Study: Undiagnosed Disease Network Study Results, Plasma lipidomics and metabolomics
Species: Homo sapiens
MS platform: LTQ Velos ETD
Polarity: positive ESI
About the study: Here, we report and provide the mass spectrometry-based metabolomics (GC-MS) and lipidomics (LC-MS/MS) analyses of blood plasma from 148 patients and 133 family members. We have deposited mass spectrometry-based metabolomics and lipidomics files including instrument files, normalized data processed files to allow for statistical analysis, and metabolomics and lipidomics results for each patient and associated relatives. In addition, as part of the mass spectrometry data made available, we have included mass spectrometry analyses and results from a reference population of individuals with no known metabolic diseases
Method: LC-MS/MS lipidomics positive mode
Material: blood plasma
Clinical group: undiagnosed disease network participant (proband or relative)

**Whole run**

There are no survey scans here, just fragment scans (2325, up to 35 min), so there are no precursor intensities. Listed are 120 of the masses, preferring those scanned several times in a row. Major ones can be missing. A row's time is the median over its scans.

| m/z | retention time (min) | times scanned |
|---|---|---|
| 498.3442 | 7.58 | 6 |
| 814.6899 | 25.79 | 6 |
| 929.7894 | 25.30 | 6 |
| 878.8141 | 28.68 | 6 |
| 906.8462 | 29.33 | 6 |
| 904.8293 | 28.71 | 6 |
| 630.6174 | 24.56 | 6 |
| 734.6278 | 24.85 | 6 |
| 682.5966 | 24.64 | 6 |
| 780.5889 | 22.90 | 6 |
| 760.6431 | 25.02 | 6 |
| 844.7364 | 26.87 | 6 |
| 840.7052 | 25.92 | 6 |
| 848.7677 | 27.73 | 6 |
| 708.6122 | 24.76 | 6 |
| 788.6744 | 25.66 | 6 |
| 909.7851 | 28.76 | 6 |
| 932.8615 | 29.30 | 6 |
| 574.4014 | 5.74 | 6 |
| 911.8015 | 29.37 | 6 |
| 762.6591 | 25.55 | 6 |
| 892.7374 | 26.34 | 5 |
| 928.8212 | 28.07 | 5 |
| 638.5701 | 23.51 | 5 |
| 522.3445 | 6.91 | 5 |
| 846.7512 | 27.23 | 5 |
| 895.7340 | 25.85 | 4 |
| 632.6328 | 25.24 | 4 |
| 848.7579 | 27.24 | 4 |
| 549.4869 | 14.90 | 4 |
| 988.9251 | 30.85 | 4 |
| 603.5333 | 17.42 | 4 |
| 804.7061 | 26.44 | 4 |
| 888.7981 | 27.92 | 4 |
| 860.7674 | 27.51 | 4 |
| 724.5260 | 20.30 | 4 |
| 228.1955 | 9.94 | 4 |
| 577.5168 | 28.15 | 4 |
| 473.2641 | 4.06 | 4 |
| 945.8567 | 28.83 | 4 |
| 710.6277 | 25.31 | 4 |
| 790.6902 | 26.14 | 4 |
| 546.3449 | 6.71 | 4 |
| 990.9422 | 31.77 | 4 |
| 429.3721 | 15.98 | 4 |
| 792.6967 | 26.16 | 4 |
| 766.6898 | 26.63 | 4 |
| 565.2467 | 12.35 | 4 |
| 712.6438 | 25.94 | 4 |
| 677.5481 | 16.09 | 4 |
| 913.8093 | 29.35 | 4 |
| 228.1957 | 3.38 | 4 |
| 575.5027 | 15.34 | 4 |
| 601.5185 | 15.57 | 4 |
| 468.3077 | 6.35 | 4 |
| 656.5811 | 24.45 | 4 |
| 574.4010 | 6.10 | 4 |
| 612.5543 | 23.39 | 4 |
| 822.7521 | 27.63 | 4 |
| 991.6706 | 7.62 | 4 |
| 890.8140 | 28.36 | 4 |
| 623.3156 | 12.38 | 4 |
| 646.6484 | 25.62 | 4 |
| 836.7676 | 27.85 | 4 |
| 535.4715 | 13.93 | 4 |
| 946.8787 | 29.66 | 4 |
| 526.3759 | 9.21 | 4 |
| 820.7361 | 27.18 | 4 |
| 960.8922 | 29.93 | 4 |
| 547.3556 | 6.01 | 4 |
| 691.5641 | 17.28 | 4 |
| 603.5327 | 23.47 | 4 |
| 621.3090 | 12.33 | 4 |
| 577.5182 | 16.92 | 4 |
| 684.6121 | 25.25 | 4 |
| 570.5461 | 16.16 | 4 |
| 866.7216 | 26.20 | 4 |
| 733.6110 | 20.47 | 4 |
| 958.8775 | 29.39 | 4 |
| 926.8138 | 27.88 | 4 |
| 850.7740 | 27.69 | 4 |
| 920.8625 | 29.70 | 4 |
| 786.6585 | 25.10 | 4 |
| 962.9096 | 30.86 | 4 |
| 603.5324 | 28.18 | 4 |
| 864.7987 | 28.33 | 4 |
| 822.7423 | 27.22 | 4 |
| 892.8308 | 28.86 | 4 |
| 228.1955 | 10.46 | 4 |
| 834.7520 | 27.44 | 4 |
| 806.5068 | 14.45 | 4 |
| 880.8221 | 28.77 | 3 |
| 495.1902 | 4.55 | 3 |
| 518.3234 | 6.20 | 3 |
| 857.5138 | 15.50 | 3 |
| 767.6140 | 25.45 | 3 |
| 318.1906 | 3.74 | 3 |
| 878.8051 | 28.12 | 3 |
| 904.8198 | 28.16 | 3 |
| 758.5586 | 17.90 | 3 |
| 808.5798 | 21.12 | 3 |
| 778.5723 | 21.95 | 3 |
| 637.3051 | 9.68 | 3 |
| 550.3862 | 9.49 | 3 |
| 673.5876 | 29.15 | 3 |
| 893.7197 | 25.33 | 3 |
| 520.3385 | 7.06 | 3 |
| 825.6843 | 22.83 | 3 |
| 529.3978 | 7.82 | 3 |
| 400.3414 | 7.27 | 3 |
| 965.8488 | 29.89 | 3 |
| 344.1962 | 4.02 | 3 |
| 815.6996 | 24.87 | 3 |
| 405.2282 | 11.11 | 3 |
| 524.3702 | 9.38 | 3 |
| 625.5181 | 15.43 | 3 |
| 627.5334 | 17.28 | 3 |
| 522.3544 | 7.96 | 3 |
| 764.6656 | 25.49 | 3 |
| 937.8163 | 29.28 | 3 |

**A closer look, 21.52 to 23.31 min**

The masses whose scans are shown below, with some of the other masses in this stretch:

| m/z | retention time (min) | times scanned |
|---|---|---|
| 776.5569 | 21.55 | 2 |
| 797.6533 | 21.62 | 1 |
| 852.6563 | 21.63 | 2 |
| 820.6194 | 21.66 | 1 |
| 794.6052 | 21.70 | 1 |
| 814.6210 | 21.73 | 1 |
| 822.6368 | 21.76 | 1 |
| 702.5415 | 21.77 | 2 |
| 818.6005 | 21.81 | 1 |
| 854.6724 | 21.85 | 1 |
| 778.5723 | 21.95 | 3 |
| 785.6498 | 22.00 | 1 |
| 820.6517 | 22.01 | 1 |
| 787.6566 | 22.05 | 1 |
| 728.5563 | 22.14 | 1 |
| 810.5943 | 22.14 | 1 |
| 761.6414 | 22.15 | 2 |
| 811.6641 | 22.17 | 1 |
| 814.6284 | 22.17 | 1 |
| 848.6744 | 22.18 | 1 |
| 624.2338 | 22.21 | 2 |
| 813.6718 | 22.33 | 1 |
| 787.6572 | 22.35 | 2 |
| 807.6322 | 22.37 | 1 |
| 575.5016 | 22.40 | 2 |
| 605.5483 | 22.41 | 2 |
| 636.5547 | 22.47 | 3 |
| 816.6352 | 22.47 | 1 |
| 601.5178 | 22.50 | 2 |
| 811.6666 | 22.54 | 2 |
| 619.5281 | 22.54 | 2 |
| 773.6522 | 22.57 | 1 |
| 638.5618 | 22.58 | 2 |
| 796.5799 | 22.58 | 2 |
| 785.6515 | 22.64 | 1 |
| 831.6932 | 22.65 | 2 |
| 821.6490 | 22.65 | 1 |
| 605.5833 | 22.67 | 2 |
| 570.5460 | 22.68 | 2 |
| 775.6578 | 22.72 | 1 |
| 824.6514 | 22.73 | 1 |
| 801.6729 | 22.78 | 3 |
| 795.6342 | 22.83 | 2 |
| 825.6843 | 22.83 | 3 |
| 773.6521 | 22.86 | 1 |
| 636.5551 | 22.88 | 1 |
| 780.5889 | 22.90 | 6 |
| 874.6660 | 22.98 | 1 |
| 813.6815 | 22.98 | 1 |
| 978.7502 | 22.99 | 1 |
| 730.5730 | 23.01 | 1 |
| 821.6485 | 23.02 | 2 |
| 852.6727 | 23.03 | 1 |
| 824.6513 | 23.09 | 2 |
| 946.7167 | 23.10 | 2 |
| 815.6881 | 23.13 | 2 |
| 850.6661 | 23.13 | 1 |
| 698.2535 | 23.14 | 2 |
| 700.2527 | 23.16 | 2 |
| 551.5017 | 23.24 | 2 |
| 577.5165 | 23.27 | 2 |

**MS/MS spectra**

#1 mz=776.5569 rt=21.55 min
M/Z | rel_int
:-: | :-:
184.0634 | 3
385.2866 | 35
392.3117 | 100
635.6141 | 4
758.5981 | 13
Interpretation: The ion is C45H79NO7P+. This scan alone may not settle the call.

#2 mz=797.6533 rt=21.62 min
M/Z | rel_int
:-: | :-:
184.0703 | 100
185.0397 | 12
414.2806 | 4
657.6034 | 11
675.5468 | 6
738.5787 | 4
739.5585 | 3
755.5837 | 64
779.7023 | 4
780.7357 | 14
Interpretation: Tentative composition C46H90N2O6P+. This scan alone may not settle the call.

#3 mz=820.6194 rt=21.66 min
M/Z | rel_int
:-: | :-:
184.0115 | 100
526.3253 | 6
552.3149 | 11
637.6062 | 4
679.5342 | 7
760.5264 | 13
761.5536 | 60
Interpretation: Tentative composition C48H87NO7P+. This scan alone may not settle the call.

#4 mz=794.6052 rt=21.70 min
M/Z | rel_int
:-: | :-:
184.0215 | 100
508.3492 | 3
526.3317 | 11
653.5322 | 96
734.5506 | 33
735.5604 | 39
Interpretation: Tentative composition C46H85NO7P+. This scan alone may not settle the call.

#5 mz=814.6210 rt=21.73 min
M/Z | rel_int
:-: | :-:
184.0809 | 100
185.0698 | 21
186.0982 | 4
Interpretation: Tentative composition C46H87NO8P+. What was isolated is the M+2 isotope of that ion.

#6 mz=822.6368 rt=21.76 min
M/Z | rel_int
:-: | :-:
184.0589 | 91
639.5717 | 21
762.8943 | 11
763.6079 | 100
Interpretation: Tentative composition C48H89NO7P+. This scan alone may not settle the call.

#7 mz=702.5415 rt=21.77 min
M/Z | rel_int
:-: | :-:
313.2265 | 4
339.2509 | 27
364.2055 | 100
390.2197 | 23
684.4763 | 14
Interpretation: The ion is C39H77NO7P+. This scan alone may not settle the call.

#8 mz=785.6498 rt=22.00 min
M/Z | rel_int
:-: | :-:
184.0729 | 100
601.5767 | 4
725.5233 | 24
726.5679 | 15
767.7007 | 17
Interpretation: [M+H]+ of SM 40:2;O2, C45H89N2O6P (rule-based lipid annotation).
Peak formulas, by exact mass:
- 184.0729 C5H15NO4P+

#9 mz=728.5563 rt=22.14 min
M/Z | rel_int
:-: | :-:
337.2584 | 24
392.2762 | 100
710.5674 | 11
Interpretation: The ion is C41H79NO7P+. This scan alone may not settle the call.

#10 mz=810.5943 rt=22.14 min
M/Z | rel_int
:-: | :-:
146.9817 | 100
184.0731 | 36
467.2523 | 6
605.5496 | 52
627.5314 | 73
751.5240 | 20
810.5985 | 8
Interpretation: Tentative composition C44H86NNaO8P+. This scan alone may not settle the call. Confidence 0.87.
Peak formulas, by exact mass:
- 810.5985 C44H86NNaO8P+ precursor
- 751.5240 C41H77NaO8P+ (loss of C3H9N)
- 467.2523 C23H41NaO6P+
- 146.9817 C2H5NaO4P+

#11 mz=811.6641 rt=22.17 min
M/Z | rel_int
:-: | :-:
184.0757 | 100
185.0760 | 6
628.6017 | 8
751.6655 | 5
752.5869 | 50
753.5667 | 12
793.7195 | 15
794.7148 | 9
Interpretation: A weak lead: SM 42:3;O2, C47H91N2O6P, [M+H]+. This scan alone may not settle the call. Confidence 0.64.
Peak formulas, by exact mass:
- 628.6017 C42H78NO2+
- 184.0757 C12H10NO+

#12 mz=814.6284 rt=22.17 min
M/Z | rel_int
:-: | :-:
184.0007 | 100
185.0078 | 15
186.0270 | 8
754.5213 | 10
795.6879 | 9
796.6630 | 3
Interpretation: Likely formula C46H88NO8P ([M+H]+, ion C46H89NO8P+). This scan alone may not settle the call. Confidence 0.73.
Peak formulas, by exact mass:
- 184.0007 C3H7NO6P+

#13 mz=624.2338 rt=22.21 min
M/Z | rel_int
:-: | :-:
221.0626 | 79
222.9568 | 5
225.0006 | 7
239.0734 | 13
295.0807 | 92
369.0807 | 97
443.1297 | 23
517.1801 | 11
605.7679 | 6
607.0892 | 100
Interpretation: Likely siloxane background ion. This scan alone may not settle the call. Confidence 0.93.

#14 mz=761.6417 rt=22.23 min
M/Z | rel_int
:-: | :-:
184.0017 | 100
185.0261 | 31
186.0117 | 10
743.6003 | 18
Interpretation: Tentative composition C43H88N2O6P+. What was isolated is the M+2 isotope of that ion.

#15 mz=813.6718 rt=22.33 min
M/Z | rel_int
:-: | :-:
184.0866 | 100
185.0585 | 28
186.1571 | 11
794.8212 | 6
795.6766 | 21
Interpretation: Tentative composition C47H92N2O6P+. What was isolated is the M+2 isotope of that ion. Confidence 0.53.

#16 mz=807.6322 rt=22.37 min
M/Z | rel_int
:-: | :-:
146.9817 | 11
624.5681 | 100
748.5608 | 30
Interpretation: A weak lead: SM 40:2;O2, C45H89N2O6P, [M+Na]+. Confidence 0.51.
Peak formulas, by exact mass:
- 748.5608 C42H80NNaO6P+ (loss of C3H9N)
- 146.9817 C2H5NaO4P+

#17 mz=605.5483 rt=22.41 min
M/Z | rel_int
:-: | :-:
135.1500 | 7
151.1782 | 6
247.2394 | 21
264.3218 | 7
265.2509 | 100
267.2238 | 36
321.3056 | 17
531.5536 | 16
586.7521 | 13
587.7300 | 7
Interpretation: Tentative composition C39H73O4+.

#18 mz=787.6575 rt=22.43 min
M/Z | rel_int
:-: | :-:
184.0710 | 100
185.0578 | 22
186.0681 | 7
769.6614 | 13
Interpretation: Tentative composition C45H90N2O6P+. What was isolated is the M+2 isotope of that ion.

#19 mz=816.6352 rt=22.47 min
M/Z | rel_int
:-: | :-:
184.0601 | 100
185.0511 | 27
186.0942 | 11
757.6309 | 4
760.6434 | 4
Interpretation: A weak lead: PC 38:2, C46H88NO8P, [M+H]+. What was isolated is the M+2 isotope of that ion. Confidence 0.57.

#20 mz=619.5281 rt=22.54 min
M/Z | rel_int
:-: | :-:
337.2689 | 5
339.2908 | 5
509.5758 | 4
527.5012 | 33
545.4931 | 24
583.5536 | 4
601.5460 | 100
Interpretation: The ion is C39H71O5+. Another ion of the same compound would help confirm this. Some main peaks are unassigned, so the spectrum may be mixed.

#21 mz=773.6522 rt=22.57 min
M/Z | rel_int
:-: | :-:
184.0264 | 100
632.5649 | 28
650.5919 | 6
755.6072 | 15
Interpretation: Tentative composition C44H90N2O6P+. This scan alone may not settle the call.

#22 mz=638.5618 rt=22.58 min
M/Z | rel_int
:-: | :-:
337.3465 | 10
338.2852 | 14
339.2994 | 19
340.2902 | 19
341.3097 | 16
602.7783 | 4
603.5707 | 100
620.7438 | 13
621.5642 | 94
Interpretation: Tentative composition C39H74NO5+. What was isolated is the M+2 isotope of that ion.

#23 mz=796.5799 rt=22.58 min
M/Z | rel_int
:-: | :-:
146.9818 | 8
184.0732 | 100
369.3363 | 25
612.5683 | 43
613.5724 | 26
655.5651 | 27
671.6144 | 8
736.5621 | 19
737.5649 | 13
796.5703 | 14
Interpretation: Tentative composition C45H83NO8P+. Confidence 0.88. Class: Glycerophospholipids. This scan alone may not settle the call.
Peak formulas, by exact mass:
- 736.5621 C43H79NO6P+ (loss of C2H4O2)
- 655.5651 C43H75O4+
- 369.3363 C23H45O3+
- 184.0732 C5H15NO4P+

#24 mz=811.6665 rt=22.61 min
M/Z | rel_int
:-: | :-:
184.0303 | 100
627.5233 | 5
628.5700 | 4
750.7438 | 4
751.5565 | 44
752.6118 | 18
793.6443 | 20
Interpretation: A weak lead: SM 42:3;O2, C47H91N2O6P, [M+H]+. This scan alone may not settle the call. Confidence 0.67.
Peak formulas, by exact mass:
- 627.5233 C36H72N2O4P+

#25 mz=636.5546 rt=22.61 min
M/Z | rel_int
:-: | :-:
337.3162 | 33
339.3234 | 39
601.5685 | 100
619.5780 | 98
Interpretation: Tentative composition C39H74NO5+. This scan alone may not settle the call. Some main peaks are unassigned, so the spectrum may be mixed.

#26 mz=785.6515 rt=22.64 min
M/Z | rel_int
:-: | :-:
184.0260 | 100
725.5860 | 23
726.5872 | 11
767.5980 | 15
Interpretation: Tentative composition C45H90N2O6P+. This scan alone may not settle the call.

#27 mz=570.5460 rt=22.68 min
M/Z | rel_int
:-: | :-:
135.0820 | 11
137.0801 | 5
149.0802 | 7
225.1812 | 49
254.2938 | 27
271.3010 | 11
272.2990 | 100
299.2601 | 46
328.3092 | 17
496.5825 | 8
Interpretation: Tentative composition C35H72NO4+. This scan alone may not settle the call. Some main peaks are unassigned, so the spectrum may be mixed.

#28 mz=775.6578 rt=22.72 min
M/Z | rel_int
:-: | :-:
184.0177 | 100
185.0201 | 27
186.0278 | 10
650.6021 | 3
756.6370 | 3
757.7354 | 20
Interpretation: Tentative composition C44H90N2O6P+. What was isolated is the M+2 isotope of that ion.

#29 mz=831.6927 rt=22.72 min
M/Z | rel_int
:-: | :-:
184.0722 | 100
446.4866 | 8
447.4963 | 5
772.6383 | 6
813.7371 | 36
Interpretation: Probably SM 42:1;O3, C47H95N2O7P, as [M+H]+. Confidence 0.77.
Peak formulas, by exact mass:
- 184.0722 C5H15NO4P+

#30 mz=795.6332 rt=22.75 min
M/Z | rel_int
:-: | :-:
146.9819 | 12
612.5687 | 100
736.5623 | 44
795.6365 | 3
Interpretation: Likely formula C44H89N2O6P ([M+Na]+, ion C44H89N2NaO6P+). Confidence 0.94. Class: Sphingolipids.
Peak formulas, by exact mass:
- 795.6365 C44H89N2NaO6P+ precursor
- 736.5623 C41H80NNaO6P+ (loss of C3H9N)
- 146.9819 C2H5NaO4P+

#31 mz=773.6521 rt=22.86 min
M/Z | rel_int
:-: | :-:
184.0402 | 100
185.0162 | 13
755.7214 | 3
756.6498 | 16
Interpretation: Elutes with scan 30, and the two masses fit one molecule, C44H89N2O6P, as [M+Na]+ there and [M+H]+ here. Probably PE-Cer 42:1;O2, C44H89N2O6P, as [M+H]+. This scan alone may not settle the call. Confidence 0.75.

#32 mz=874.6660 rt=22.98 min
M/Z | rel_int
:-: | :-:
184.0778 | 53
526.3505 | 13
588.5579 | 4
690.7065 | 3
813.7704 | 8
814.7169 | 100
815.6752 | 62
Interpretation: Tentative composition C52H93NO7P+. This scan alone may not settle the call. Some main peaks are unassigned, so the spectrum may be mixed.

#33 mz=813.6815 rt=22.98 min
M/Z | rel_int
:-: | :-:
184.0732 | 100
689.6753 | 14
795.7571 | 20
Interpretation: Lipid: SM 42:2;O2 (C47H93N2O6P, [M+H]+).
Peak formulas, by exact mass:
- 184.0732 C5H15NO4P+

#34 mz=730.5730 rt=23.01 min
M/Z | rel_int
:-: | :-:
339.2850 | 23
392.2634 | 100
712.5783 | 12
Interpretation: Tentative composition C41H81NO7P+.

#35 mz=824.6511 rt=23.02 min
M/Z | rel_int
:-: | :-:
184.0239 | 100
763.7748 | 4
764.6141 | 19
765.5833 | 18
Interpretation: Tentative composition C48H91NO7P+. This scan alone may not settle the call.

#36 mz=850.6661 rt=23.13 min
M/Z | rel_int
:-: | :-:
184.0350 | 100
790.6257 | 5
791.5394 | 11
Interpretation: Tentative composition C50H93NO7P+. This scan alone may not settle the call.

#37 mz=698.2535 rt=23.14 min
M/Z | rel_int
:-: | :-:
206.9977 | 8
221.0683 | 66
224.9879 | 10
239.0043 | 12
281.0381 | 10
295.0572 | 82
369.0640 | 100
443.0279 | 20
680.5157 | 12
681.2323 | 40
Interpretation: Likely siloxane background ion. This scan alone may not settle the call. Confidence 0.93.

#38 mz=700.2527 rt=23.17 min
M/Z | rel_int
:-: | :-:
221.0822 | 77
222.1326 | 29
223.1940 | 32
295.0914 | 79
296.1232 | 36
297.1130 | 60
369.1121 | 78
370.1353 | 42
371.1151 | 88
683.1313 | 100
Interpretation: Likely siloxane background ion. This scan alone may not settle the call. Confidence 0.93.

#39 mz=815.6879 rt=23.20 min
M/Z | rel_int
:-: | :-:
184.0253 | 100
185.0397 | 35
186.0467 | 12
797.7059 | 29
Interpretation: Tentative composition C47H94N2O6P+. What was isolated is the M+2 isotope of that ion.

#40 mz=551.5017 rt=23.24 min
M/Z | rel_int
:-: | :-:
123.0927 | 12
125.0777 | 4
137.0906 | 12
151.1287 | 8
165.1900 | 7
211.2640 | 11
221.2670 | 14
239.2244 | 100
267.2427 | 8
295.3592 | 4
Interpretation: The ion is C35H67O4+. This scan alone may not settle the call. Some main peaks are unassigned, so the spectrum may be mixed.

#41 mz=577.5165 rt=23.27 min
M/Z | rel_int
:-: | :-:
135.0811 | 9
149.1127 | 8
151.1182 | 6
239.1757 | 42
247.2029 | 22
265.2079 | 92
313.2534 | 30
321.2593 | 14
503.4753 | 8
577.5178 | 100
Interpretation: Tentative composition C37H69O4+. This scan alone may not settle the call. Some main peaks are unassigned, so the spectrum may be mixed.

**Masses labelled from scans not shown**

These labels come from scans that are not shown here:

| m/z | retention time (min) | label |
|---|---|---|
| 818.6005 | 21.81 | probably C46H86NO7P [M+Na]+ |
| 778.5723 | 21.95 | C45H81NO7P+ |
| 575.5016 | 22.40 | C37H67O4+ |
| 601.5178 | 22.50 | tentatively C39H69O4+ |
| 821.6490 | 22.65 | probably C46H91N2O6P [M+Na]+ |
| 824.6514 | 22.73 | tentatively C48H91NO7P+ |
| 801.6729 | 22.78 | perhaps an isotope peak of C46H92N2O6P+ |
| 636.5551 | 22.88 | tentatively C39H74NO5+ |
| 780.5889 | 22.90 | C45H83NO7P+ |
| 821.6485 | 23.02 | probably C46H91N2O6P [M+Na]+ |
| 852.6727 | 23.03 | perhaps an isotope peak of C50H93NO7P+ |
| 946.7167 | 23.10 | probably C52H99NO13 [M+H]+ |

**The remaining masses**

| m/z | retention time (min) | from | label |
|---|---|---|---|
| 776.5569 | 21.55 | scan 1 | probably C45H79NO7P+ |
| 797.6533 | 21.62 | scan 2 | tentatively C46H90N2O6P+ |
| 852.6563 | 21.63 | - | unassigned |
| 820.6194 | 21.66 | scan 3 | tentatively C48H87NO7P+ |
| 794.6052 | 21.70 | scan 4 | tentatively C46H85NO7P+ |
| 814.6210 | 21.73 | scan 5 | perhaps an isotope peak of C46H87NO8P+ |
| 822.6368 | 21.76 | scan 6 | tentatively C48H89NO7P+ |
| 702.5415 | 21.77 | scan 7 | probably C39H77NO7P+ |
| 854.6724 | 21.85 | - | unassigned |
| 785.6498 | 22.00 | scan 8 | SM 40:2;O2, C45H89N2O6P [M+H]+ |
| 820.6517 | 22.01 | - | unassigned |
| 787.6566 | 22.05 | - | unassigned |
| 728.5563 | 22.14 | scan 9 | probably C41H79NO7P+ |
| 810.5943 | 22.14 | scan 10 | tentatively C44H86NNaO8P+ |
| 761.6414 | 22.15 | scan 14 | perhaps an isotope peak of C43H88N2O6P+ |
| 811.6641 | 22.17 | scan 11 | tentatively SM 42:3;O2, C47H91N2O6P [M+H]+ |
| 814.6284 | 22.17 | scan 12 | probably C46H88NO8P [M+H]+ |
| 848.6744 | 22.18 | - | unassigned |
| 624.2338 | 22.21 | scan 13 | probably a siloxane background ion |
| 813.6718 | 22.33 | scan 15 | perhaps an isotope peak of C47H92N2O6P+ |
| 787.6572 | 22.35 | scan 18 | perhaps an isotope peak of C45H90N2O6P+ |
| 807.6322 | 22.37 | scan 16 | tentatively SM 40:2;O2, C45H89N2O6P [M+Na]+ |
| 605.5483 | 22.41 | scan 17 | tentatively C39H73O4+ |
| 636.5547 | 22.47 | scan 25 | tentatively C39H74NO5+ (the spectrum may be mixed) |
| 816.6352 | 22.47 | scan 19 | perhaps an isotope peak of C46H89NO8P+ |
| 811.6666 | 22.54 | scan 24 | tentatively SM 42:3;O2, C47H91N2O6P [M+H]+ |
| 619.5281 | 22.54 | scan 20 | probably C39H71O5+ (the spectrum may be mixed) |
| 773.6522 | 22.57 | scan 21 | tentatively C44H90N2O6P+ |
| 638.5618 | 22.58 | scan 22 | perhaps an isotope peak of C39H74NO5+ |
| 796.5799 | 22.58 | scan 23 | tentatively C45H83NO8P+ |
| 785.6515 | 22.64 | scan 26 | tentatively C45H90N2O6P+ |
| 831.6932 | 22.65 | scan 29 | likely SM 42:1;O3, C47H95N2O7P [M+H]+ |
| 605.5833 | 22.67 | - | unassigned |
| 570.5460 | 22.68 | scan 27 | tentatively C35H72NO4+ (the spectrum may be mixed) |
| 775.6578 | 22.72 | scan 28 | perhaps an isotope peak of C44H90N2O6P+ |
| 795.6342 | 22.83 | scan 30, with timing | probably [M+Na]+ of the molecule that gives 773.6521 (likely PE-Cer 42:1;O2) |
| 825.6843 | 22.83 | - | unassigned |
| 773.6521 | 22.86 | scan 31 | likely PE-Cer 42:1;O2, C44H89N2O6P [M+H]+ |
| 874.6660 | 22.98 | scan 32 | tentatively C52H93NO7P+ (the spectrum may be mixed) |
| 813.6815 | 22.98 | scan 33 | SM 42:2;O2, C47H93N2O6P [M+H]+ |
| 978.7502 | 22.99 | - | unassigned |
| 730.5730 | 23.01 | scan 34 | tentatively C41H81NO7P+ |
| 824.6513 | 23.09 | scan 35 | tentatively C48H91NO7P+ |
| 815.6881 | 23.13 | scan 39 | perhaps an isotope peak of C47H94N2O6P+ |
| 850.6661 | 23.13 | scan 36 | tentatively C50H93NO7P+ |
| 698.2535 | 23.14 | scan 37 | probably a siloxane background ion |
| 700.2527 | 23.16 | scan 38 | probably a siloxane background ion |
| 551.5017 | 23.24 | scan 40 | probably C35H67O4+ (the spectrum may be mixed) |
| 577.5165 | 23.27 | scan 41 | tentatively C37H69O4+ (the spectrum may be mixed) |

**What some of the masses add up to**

- At 22.86 min, 2 masses probably come from one molecule, likely PE-Cer 42:1;O2 (C44H89N2O6P): 773.6521 [M+H]+ and 795.6342 [M+Na]+.